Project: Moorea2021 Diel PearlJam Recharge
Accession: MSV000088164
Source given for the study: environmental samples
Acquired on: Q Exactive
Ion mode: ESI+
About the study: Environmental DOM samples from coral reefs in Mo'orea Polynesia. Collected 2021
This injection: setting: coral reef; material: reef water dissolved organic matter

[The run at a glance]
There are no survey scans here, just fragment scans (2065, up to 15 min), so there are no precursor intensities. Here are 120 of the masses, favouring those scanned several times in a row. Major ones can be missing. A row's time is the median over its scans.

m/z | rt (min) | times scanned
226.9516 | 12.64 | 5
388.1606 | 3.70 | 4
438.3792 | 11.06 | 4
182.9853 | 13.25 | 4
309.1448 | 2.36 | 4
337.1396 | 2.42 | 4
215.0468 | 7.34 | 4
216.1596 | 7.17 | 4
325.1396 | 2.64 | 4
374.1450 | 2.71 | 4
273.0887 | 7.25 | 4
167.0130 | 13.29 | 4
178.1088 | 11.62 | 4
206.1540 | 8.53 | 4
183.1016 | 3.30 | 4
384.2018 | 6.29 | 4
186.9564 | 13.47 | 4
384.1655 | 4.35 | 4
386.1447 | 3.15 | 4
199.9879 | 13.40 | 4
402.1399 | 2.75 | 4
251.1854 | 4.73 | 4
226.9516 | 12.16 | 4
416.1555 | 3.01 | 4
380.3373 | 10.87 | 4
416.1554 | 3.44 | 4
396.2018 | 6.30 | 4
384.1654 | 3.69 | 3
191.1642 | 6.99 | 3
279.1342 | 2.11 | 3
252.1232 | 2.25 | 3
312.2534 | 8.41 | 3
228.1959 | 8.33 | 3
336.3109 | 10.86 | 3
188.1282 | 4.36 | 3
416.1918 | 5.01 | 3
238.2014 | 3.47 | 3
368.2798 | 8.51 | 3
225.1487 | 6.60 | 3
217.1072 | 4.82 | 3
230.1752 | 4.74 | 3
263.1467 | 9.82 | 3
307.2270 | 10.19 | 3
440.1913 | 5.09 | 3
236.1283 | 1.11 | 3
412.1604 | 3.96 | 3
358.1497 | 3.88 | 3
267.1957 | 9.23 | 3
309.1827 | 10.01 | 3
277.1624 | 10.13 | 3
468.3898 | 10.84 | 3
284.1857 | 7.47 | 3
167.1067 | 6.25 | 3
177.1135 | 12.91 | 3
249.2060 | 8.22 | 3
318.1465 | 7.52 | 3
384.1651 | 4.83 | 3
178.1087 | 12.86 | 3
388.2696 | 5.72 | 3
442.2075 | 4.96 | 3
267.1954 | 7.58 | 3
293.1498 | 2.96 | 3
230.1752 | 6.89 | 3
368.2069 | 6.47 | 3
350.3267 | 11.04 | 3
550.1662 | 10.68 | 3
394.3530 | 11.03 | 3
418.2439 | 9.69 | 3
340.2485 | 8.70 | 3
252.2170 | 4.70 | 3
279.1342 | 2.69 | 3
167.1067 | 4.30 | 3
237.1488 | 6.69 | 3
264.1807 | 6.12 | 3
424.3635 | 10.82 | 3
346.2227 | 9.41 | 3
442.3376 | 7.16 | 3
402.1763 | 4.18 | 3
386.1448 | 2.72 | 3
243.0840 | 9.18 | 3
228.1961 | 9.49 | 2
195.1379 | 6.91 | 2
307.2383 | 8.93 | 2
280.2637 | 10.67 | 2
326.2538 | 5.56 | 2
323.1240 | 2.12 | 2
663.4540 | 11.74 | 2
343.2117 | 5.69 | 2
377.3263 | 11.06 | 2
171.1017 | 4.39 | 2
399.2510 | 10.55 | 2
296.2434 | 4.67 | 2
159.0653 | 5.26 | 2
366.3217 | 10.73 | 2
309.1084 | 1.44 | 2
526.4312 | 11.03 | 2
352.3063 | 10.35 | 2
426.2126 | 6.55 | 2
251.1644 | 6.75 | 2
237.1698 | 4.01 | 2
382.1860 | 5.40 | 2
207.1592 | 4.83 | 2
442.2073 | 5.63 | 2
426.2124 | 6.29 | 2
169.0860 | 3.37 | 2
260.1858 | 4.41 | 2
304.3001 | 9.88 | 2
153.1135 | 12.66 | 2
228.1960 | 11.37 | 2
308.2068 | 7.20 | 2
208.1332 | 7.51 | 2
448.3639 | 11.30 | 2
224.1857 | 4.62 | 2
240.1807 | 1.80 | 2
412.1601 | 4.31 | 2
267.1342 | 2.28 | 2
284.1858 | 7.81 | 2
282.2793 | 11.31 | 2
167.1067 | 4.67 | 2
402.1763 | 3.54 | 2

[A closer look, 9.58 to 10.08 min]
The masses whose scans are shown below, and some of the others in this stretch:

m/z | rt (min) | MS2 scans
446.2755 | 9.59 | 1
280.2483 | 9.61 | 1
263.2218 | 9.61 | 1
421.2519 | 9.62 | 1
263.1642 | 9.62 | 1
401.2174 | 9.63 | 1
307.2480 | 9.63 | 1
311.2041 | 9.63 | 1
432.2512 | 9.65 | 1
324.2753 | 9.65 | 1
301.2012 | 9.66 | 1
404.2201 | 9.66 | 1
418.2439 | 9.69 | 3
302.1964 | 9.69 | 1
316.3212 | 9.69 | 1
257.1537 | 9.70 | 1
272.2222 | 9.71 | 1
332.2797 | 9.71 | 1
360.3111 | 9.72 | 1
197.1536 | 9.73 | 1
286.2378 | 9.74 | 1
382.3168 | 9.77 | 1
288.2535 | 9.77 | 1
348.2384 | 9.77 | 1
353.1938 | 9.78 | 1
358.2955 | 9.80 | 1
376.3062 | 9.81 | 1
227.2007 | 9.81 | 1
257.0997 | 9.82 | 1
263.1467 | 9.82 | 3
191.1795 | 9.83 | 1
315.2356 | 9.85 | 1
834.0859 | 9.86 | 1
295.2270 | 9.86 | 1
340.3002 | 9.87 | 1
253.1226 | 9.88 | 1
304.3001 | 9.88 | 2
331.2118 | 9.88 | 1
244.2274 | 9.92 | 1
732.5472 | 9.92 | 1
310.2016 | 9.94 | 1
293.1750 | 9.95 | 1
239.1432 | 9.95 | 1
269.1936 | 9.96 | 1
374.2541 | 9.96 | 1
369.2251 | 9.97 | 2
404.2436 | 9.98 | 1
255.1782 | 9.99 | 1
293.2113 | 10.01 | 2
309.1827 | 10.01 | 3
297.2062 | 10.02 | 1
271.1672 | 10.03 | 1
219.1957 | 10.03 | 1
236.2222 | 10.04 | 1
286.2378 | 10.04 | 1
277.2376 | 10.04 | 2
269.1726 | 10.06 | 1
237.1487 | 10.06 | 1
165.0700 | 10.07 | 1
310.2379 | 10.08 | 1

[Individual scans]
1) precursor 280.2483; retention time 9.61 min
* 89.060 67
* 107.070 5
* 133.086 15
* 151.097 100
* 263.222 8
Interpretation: Likely formula C14H30O4 ([M+NH4]+, ion C14H34NO4+). Estimated probability 0.99. Likely class: Organooxygen compounds.
Candidates for C14H30O4 [M+NH4]+, with the chance of each: 2-[2-(2-octoxyethoxy)ethoxy]ethanol, CCCCCCCCOCCOCCOCCO (0.43) | none of these (0.57)
Assigned peaks: 263.222 C14H31O4+ (NH3 lost) | 151.097 C6H15O4+ | 107.070 C4H11O3+

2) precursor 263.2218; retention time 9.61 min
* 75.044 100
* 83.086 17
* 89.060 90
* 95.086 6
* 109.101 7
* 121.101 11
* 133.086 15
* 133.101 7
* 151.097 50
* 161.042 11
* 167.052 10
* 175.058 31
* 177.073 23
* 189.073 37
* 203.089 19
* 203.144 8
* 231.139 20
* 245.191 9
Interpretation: Comes out with scan 1, and the two masses fit one molecule, C14H30O4, as [M+NH4]+ there and [M+H]+ here. That would make the ion C14H31O4+.
Candidates for C14H30O4 [M+H]+, with the chance of each: 2-[2-(2-octoxyethoxy)ethoxy]ethanol, CCCCCCCCOCCOCCOCCO (0.14) | none of these (0.86)
Assigned peaks: 151.097 C6H15O4+ | 133.101 C10H13+ | 121.101 C9H13+ | 109.101 C8H13+ | 95.086 C7H11+ | 83.086 C6H11+ | 75.044 C3H7O2+

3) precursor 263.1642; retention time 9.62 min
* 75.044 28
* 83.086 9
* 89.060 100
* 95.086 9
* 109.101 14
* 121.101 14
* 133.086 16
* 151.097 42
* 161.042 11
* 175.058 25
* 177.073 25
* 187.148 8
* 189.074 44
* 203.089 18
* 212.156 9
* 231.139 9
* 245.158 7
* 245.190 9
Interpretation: Likely formula C16H22O3 ([M+H]+, ion C16H23O3+). Estimated probability 0.94.
Assigned peaks: 231.139 C15H19O2+ (CH4O lost) | 187.148 C14H19+ (C2H4O3 lost) | 121.101 C9H13+ | 109.101 C8H13+ | 95.086 C7H11+ | 83.086 C6H11+ | 75.044 C3H7O2+

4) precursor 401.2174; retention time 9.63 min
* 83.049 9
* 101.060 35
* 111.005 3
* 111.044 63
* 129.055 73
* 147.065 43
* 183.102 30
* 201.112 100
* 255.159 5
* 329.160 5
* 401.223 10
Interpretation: Composition C20H33O8+; not identified further. Estimated probability 1.00. Likely class: Carboxylic acids and derivatives.
Assigned peaks: 329.160 C16H25O7+ (C4H8O lost) | 255.159 C14H23O4+ | 201.112 C10H17O4+ | 183.102 C10H15O3+ | 147.065 C6H11O4+ | 129.055 C6H9O3+ | 111.044 C6H7O2+ | 101.060 C5H9O2+ | 83.049 C5H7O+

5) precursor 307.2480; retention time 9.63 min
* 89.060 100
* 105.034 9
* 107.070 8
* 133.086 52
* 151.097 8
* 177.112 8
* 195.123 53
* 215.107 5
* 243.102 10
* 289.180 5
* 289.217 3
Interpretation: Likely formula C16H34O5 ([M+H]+, ion C16H35O5+). Estimated probability 0.99. Likely class: Organooxygen compounds.
Candidates for C16H34O5 [M+H]+, with the chance of each: CCCCCCCCOCCOCCOCCOCCO (0.28) | none of these (0.72)
Assigned peaks: 195.123 C8H19O5+ | 177.112 C8H17O4+ | 151.097 C6H15O4+ | 133.086 C6H13O3+ | 107.070 C4H11O3+ | 89.060 C4H9O2+

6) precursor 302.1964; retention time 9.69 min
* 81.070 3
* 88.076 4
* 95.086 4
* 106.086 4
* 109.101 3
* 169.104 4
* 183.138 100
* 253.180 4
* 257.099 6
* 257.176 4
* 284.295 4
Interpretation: Tentative composition C15H28NO5+. This ion alone may not settle the call. Estimated probability 0.55.
Assigned peaks: 183.138 C11H19O2+

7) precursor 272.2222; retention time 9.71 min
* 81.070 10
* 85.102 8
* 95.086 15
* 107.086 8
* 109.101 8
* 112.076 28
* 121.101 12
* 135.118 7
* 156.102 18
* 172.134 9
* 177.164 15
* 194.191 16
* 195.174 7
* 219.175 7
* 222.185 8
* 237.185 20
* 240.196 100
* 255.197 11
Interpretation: Composition C15H30NO3+; not identified further. Estimated probability 1.00.
Assigned peaks: 255.197 C15H27O3+ (NH3 lost) | 240.196 C14H26NO2+ (CH4O lost) | 237.185 C15H25O2+ (H2O + NH3 lost) | 222.185 C14H24NO+ | 219.175 C15H23O+ (2 H2O + NH3 lost) | 195.174 C13H23O+ (C2H7NO2 lost) | 194.191 C13H24N+ (C2H6O3 lost) | 177.164 C13H21+ | 172.134 C9H18NO2+ | 156.102 C8H14NO2+ | 135.118 C10H15+ | 121.101 C9H13+ | 112.076 C6H10NO+ | 109.101 C8H13+ | 107.086 C8H11+ | 95.086 C7H11+ | 85.102 C6H13+ | 81.070 C6H9+

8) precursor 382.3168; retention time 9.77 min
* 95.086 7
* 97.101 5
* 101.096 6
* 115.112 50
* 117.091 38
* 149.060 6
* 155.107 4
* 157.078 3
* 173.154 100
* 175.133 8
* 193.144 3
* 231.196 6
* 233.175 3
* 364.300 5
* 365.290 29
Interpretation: Likely formula C19H40O6 ([M+NH4]+, ion C19H44NO6+). Estimated probability 0.96. Likely class: Organooxygen compounds.
Candidates for C19H40O6 [M+NH4]+, with the chance of each: 5,8,11,14-tetramethyl-4,7,10,13,16-pentaoxaicosan-2-ol, CCCCOCC(C)OCC(C)OCC(C)OCC(C)OCC(C)O (0.47) | CCCCOC(C)COC(C)COC(C)COC(C)COC(C)CO (0.11) | CC(C)COC(C)COC(C)COC(C)COC(C)COC(C)CO (0.09) | none of these (0.33)
Assigned peaks: 365.290 C19H41O6+ (NH3 lost) | 175.133 C9H19O3+ | 173.154 C10H21O2+ | 117.091 C6H13O2+ | 115.112 C7H15O+ | 101.096 C6H13O+ | 97.101 C7H13+ | 95.086 C7H11+

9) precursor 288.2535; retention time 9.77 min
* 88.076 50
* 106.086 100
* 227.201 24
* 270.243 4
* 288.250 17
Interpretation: [M+H]+ of C16H33NO3: Lauryl diethanolamide, CCCCCCCCCCCC(=O)N(CCO)CCO, or an isomer much like it. Estimated probability 0.99. Likely class: Fatty Acyls.
Assigned peaks: 288.250 precursor | 270.243 C16H32NO2+ (H2O lost) | 227.201 C14H27O2+ (C2H7NO lost) | 106.086 C4H12NO2+ | 88.076 C4H10NO+

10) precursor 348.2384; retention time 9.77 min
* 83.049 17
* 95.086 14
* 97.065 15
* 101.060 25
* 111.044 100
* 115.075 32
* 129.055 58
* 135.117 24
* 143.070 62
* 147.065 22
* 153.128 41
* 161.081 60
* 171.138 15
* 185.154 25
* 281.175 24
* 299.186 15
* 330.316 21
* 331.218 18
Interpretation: Likely formula C17H30O6 ([M+NH4]+, ion C17H34NO6+). Estimated probability 0.99.
Assigned peaks: 299.186 C16H27O5+ | 281.175 C16H25O4+ | 185.154 C11H21O2+ | 171.138 C10H19O2+ | 161.081 C7H13O4+ | 153.128 C10H17O+ | 147.065 C6H11O4+ | 143.070 C7H11O3+ | 135.117 C10H15+ | 129.055 C6H9O3+ | 115.075 C6H11O2+ | 111.044 C6H7O2+ | 101.060 C5H9O2+ | 97.065 C6H9O+ | 95.086 C7H11+ | 83.049 C5H7O+

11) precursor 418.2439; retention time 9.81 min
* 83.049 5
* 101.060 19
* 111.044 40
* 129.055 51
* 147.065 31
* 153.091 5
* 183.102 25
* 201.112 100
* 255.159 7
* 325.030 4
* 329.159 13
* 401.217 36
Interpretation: Composition C20H36NO8+; not identified further. Estimated probability 1.00.
Assigned peaks: 401.217 C20H33O8+ (NH3 lost) | 329.159 C16H25O7+ (C4H11NO lost) | 255.159 C14H23O4+ | 201.112 C10H17O4+ | 183.102 C10H15O3+ | 153.091 C9H13O2+ | 147.065 C6H11O4+ | 129.055 C6H9O3+ | 111.044 C6H7O2+ | 101.060 C5H9O2+ | 83.049 C5H7O+

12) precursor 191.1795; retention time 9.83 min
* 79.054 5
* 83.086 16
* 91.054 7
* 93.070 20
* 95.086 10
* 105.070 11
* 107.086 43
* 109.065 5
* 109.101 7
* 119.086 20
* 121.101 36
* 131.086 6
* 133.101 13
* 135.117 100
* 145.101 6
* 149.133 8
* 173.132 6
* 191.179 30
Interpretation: Composition C14H23+; not identified further. Estimated probability 1.00.
Assigned peaks: 191.179 precursor | 149.133 C11H17+ (C3H6 lost) | 135.117 C10H15+ (C4H8 lost) | 133.101 C10H13+ (C4H10 lost) | 121.101 C9H13+ (C5H10 lost) | 119.086 C9H11+ (C5H12 lost) | 109.101 C8H13+ (C6H10 lost) | 107.086 C8H11+ (C6H12 lost) | 105.070 C8H9+ (C6H14 lost) | 95.086 C7H11+ (C7H12 lost) | 93.070 C7H9+ (C7H14 lost) | 91.054 C7H7+ | 83.086 C6H11+ | 79.054 C6H7+

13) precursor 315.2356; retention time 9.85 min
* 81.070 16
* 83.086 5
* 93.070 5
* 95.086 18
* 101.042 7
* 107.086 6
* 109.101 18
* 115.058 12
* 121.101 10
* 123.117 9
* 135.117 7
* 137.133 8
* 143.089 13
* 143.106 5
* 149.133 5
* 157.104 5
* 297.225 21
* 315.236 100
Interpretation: Formula only (level 4): ion C18H35O2S+; adduct uncertain.
Assigned peaks: 315.236 precursor | 297.225 C18H33OS+ (H2O lost) | 157.104 C9H17S+ | 149.133 C11H17+ | 143.106 C8H15O2+ | 143.089 C8H15S+ | 137.133 C10H17+ | 135.117 C10H15+ | 123.117 C9H15+ | 121.101 C9H13+ | 115.058 C6H11S+ | 109.101 C8H13+ | 107.086 C8H11+ | 101.042 C5H9S+ | 95.086 C7H11+ | 93.070 C7H9+ | 83.086 C6H11+ | 81.070 C6H9+

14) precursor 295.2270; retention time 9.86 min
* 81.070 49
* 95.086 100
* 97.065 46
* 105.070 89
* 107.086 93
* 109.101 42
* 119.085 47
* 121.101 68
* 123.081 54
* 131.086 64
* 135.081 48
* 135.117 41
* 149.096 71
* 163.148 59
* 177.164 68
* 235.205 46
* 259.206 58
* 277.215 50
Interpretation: Composition C18H31O3+; not identified further. Estimated probability 0.99.
Assigned peaks: 259.206 C18H27O+ (2 H2O lost) | 235.205 C16H27O+ (C2H4O2 lost) | 177.164 C13H21+ | 163.148 C12H19+ | 149.096 C10H13O+ | 135.117 C10H15+ | 135.081 C9H11O+ | 131.086 C10H11+ | 123.081 C8H11O+ | 121.101 C9H13+ | 119.085 C9H11+ | 109.101 C8H13+ | 107.086 C8H11+ | 105.070 C8H9+ | 97.065 C6H9O+ | 95.086 C7H11+ | 81.070 C6H9+

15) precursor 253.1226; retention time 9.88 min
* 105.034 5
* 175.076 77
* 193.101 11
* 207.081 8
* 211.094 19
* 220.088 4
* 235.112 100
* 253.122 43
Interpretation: Likely formula C17H16O2 ([M+H]+, ion C17H17O2+). Estimated probability 0.97.
Assigned peaks: 253.122 precursor | 235.112 C17H15O+ (H2O lost) | 207.081 C15H11O+ (C2H6O lost) | 193.101 C15H13+ (C2H4O2 lost) | 175.076 C11H11O2+ (C6H6 lost) | 105.034 C7H5O+

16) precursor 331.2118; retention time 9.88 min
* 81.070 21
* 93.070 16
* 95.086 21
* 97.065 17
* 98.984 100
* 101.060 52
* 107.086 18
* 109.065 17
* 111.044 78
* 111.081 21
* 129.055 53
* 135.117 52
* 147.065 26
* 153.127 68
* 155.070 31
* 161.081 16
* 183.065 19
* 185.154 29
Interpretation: Likely formula C17H30O6 ([M+H]+, ion C17H31O6+). Estimated probability 0.96. Likely class: Fatty Acyls.
Assigned peaks: 185.154 C11H21O2+ | 161.081 C7H13O4+ | 155.070 C8H11O3+ | 153.127 C10H17O+ | 147.065 C6H11O4+ | 135.117 C10H15+ | 129.055 C6H9O3+ | 111.081 C7H11O+ | 111.044 C6H7O2+ | 109.065 C7H9O+ | 107.086 C8H11+ | 101.060 C5H9O2+ | 97.065 C6H9O+ | 95.086 C7H11+ | 93.070 C7H9+ | 81.070 C6H9+

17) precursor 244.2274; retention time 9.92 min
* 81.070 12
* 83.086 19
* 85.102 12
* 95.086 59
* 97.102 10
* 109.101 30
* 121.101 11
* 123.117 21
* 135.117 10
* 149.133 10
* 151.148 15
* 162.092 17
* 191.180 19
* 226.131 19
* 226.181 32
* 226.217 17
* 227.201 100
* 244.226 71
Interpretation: [M+H]+ of C14H29NO2; a weak lead is N-lauroylethanolamine, CCCCCCCCCCCC(=O)NCCO or something close to it. Estimated probability 0.70.
Assigned peaks: 244.226 precursor | 227.201 C14H27O2+ (NH3 lost) | 226.217 C14H28NO+ (H2O lost) | 191.180 C14H23+ (2 H2O + NH3 lost) | 151.148 C11H19+ | 149.133 C11H17+ | 123.117 C9H15+ | 121.101 C9H13+ | 109.101 C8H13+ | 97.102 C7H13+ | 95.086 C7H11+ | 85.102 C6H13+ | 83.086 C6H11+ | 81.070 C6H9+

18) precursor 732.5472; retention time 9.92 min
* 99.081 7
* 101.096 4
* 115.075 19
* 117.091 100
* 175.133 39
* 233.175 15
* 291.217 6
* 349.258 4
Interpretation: Likely PPG (12), CC(O)COC(C)COC(C)COC(C)COC(C)COC(C)COC(C)COC(C)COC(C)COC(C)COC(C)COC(C)CO (C36H74O13, [M+NH4]+). Estimated probability 0.89. Likely class: Organooxygen compounds.
Candidates for C36H74O13 [M+NH4]+, with the chance of each: PPG (12), CC(O)COC(C)COC(C)COC(C)COC(C)COC(C)COC(C)COC(C)COC(C)COC(C)COC(C)COC(C)CO (0.89) | none of these (0.11)
Assigned peaks: 291.217 C15H31O5+ | 233.175 C12H25O4+ | 175.133 C9H19O3+ | 117.091 C6H13O2+ | 115.075 C6H11O2+ | 101.096 C6H13O+ | 99.081 C6H11O+

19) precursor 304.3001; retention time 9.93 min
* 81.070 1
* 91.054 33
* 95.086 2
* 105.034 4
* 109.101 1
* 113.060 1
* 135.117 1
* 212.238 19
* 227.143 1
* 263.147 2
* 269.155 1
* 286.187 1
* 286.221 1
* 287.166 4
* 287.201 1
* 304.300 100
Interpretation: [M]+ of C21H38N: Benzododecinium, CCCCCCCCCCCC[N+](C)(C)Cc1ccccc1, or an isomer much like it. Estimated probability 0.92. Likely class: Benzene and substituted derivatives.
Assigned peaks: 304.300 precursor | 212.238 C14H30N+ (C7H8 lost) | 109.101 C8H13+ | 95.086 C7H11+ | 91.054 C7H7+ | 81.070 C6H9+

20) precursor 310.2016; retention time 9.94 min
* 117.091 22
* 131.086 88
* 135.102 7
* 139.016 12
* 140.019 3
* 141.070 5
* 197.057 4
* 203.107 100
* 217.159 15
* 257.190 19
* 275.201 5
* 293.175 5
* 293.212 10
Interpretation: Likely formula C17H24O4 ([M+NH4]+, ion C17H28NO4+). Much of the strong signal is not assigned to this ion.

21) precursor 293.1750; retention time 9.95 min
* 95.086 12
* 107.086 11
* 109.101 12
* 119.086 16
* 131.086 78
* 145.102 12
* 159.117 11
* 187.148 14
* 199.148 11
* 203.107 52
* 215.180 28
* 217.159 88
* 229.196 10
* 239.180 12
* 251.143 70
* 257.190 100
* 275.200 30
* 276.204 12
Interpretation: Elutes with scan 20, and the two masses fit one molecule, C17H24O4, as [M+NH4]+ there and [M+H]+ here. That would make the ion C17H25O4+.
Assigned peaks: 217.159 C15H21O+ (C2H4O3 lost) | 215.180 C16H23+ (CH2O4 lost) | 203.107 C13H15O2+ (C4H10O2 lost) | 199.148 C15H19+ (C2H6O4 lost) | 187.148 C14H19+ | 159.117 C12H15+ | 145.102 C11H13+ | 131.086 C10H11+ | 119.086 C9H11+ | 109.101 C8H13+ | 107.086 C8H11+ | 95.086 C7H11+

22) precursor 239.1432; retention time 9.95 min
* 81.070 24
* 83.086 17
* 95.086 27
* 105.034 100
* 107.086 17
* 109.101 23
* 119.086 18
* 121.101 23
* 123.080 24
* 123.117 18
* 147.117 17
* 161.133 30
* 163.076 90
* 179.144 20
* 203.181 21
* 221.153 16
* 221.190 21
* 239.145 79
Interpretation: Tentative composition C17H19O+. Estimated probability 0.75.
Assigned peaks: 239.145 precursor | 147.117 C11H15+ (C6H4O lost) | 123.117 C9H15+ | 123.080 C8H11O+ | 121.101 C9H13+ | 119.086 C9H11+ | 109.101 C8H13+ | 107.086 C8H11+ | 105.034 C7H5O+ | 95.086 C7H11+ | 83.086 C6H11+ | 81.070 C6H9+

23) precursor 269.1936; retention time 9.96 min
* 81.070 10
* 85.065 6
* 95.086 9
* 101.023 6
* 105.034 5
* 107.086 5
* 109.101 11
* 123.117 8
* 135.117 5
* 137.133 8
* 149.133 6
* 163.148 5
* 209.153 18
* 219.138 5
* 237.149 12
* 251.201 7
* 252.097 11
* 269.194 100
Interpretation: Small ions: 163.148 C12H19+, 149.133 C11H17+, 137.133 C10H17+, 135.117 C10H15+, 123.117 C9H15+, 109.101 C8H13+, 107.086 C8H11+, 95.086 C7H11+, 85.065 C5H9O+, 81.070 C6H9+.

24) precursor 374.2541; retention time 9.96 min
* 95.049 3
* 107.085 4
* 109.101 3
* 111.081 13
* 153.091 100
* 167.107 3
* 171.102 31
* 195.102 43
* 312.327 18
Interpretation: Likely formula C19H32O6 ([M+NH4]+, ion C19H36NO6+). Estimated probability 0.88.
Assigned peaks: 195.102 C11H15O3+ | 171.102 C9H15O3+ | 153.091 C9H13O2+ | 111.081 C7H11O+

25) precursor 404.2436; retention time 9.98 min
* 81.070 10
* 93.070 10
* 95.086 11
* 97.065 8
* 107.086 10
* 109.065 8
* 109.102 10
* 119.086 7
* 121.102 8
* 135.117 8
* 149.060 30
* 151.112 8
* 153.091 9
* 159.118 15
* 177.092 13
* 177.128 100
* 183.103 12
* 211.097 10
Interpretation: Tentative composition C23H34NO5+. Estimated probability 0.89.
Assigned peaks: 211.097 C11H15O4+ | 183.103 C10H15O3+ | 177.128 C12H17O+ | 177.092 C11H13O2+ | 159.118 C12H15+ | 153.091 C9H13O2+ | 151.112 C10H15O+ | 149.060 C9H9O2+ | 135.117 C10H15+ | 121.102 C9H13+ | 119.086 C9H11+ | 109.102 C8H13+ | 109.065 C7H9O+ | 107.086 C8H11+ | 97.065 C6H9O+ | 95.086 C7H11+ | 93.070 C7H9+ | 81.070 C6H9+

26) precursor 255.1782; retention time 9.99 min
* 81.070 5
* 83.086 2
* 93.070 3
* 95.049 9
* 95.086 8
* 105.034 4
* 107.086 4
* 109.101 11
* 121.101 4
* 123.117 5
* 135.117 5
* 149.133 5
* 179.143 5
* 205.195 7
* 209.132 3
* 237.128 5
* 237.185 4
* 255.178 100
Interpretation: Tentative composition C15H27OS+. Estimated probability 0.76.
Assigned peaks: 255.178 precursor | 205.195 C15H25+ (H2OS lost) | 179.143 C12H19O+ (C3H8S lost) | 149.133 C11H17+ | 135.117 C10H15+ | 123.117 C9H15+ | 121.101 C9H13+ | 109.101 C8H13+ | 107.086 C8H11+ | 95.086 C7H11+ | 95.049 C6H7O+ | 93.070 C7H9+ | 83.086 C6H11+ | 81.070 C6H9+

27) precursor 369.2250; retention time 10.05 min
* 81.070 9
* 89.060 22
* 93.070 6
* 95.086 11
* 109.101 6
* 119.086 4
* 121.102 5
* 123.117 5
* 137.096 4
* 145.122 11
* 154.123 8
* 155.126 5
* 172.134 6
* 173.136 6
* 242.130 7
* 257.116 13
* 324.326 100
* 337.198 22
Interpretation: Tentative composition C18H34NaO6+. A better scan would help confirm this.

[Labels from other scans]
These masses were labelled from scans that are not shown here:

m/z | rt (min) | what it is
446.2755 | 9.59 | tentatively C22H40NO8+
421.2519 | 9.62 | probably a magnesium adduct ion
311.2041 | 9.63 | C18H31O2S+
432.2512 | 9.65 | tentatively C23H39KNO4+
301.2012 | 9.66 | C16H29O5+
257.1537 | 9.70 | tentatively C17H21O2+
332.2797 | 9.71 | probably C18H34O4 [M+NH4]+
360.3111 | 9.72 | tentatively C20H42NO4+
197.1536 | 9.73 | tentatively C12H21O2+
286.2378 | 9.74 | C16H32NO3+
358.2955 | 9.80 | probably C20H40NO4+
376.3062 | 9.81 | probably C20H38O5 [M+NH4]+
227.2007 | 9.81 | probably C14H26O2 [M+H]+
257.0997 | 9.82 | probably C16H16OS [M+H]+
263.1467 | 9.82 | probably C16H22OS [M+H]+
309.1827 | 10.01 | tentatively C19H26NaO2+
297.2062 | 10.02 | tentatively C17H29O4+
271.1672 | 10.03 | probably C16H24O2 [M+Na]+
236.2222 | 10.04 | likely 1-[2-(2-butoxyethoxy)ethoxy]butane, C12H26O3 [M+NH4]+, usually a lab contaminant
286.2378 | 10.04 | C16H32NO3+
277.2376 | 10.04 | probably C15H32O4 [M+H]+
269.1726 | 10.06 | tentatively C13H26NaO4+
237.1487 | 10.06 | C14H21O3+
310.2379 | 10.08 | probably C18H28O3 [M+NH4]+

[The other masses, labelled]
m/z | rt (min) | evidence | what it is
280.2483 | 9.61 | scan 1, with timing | probably [M+NH4]+ of the molecule that gives 263.2218 (C14H30O4)
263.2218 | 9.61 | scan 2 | probably C14H30O4 [M+H]+
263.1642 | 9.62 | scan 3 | probably C16H22O3 [M+H]+
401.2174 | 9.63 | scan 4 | C20H33O8+
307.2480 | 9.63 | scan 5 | probably C16H34O5 [M+H]+
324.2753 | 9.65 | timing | probably [M+NH4]+ of the molecule that gives 307.2480 (C16H34O5)
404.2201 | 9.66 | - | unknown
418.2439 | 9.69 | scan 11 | C20H36NO8+
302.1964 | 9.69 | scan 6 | tentatively C15H28NO5+
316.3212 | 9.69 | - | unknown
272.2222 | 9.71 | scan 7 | C15H30NO3+
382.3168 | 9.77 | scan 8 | probably C19H40O6 [M+NH4]+
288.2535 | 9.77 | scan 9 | Lauryl diethanolamide or an isomer, C16H33NO3 [M+H]+, usually a lab contaminant
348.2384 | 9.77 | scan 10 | probably C17H30O6 [M+NH4]+
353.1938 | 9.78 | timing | probably [M+Na]+ of the molecule that gives 348.2384 (C17H30O6)
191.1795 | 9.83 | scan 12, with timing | probably [M+H-2H2O]+ of the molecule that gives 227.2007 (C14H26O2)
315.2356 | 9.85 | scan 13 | C18H35O2S+
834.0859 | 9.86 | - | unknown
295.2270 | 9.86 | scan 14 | C18H31O3+
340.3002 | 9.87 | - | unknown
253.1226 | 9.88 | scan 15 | probably C17H16O2 [M+H]+
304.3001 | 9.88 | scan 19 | Benzododecinium or an isomer, C21H38N [M]+, usually a lab contaminant
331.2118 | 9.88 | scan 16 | probably C17H30O6 [M+H]+
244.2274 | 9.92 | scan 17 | tentatively N-lauroylethanolamine or an isomer, C14H29NO2 [M+H]+
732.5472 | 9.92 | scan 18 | likely PPG (12), C36H74O13 [M+NH4]+, usually a lab contaminant
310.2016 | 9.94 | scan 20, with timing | probably [M+NH4]+ of the molecule that gives 293.1750 (C17H24O4)
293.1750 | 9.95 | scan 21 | probably C17H24O4 [M+H]+
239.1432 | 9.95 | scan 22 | tentatively C17H19O+
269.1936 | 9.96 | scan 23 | unknown
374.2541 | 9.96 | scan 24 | probably C19H32O6 [M+NH4]+
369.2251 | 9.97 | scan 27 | tentatively C18H34NaO6+
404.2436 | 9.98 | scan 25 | tentatively C23H34NO5+
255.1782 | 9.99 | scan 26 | tentatively C15H27OS+
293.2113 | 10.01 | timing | probably [M+H]+ of the molecule that gives 310.2379 (C18H28O3)
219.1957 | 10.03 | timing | probably [M+H]+ of the molecule that gives 236.2222 (likely 1-[2-(2-butoxyethoxy)ethoxy]butane), usually a lab contaminant
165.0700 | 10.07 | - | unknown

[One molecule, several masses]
- At 9.61 min, 2 masses probably come from one molecule, C14H30O4: 263.2218 [M+H]+ and 280.2483 [M+NH4]+.
- At 9.63 min, 2 masses probably come from one molecule, C16H34O5: 307.2480 [M+H]+ and 324.2753 [M+NH4]+.
- At 9.77 min, 2 masses probably come from one molecule, C17H30O6: 348.2384 [M+NH4]+ and 353.1938 [M+Na]+.
- At 9.81 min, 2 masses probably come from one molecule, C14H26O2: 227.2007 [M+H]+ and 191.1795 [M+H-2H2O]+.
- At 9.95 min, 2 masses probably come from one molecule, C17H24O4: 293.1750 [M+H]+ and 310.2016 [M+NH4]+.
- At 10.04 min, 2 masses probably come from one molecule, likely 1-[2-(2-butoxyethoxy)ethoxy]butane (C12H26O3), usually a lab contaminant: 236.2222 [M+NH4]+ and 219.1957 [M+H]+.
- At 10.08 min, 2 masses probably come from one molecule, C18H28O3: 310.2379 [M+NH4]+ and 293.2113 [M+H]+.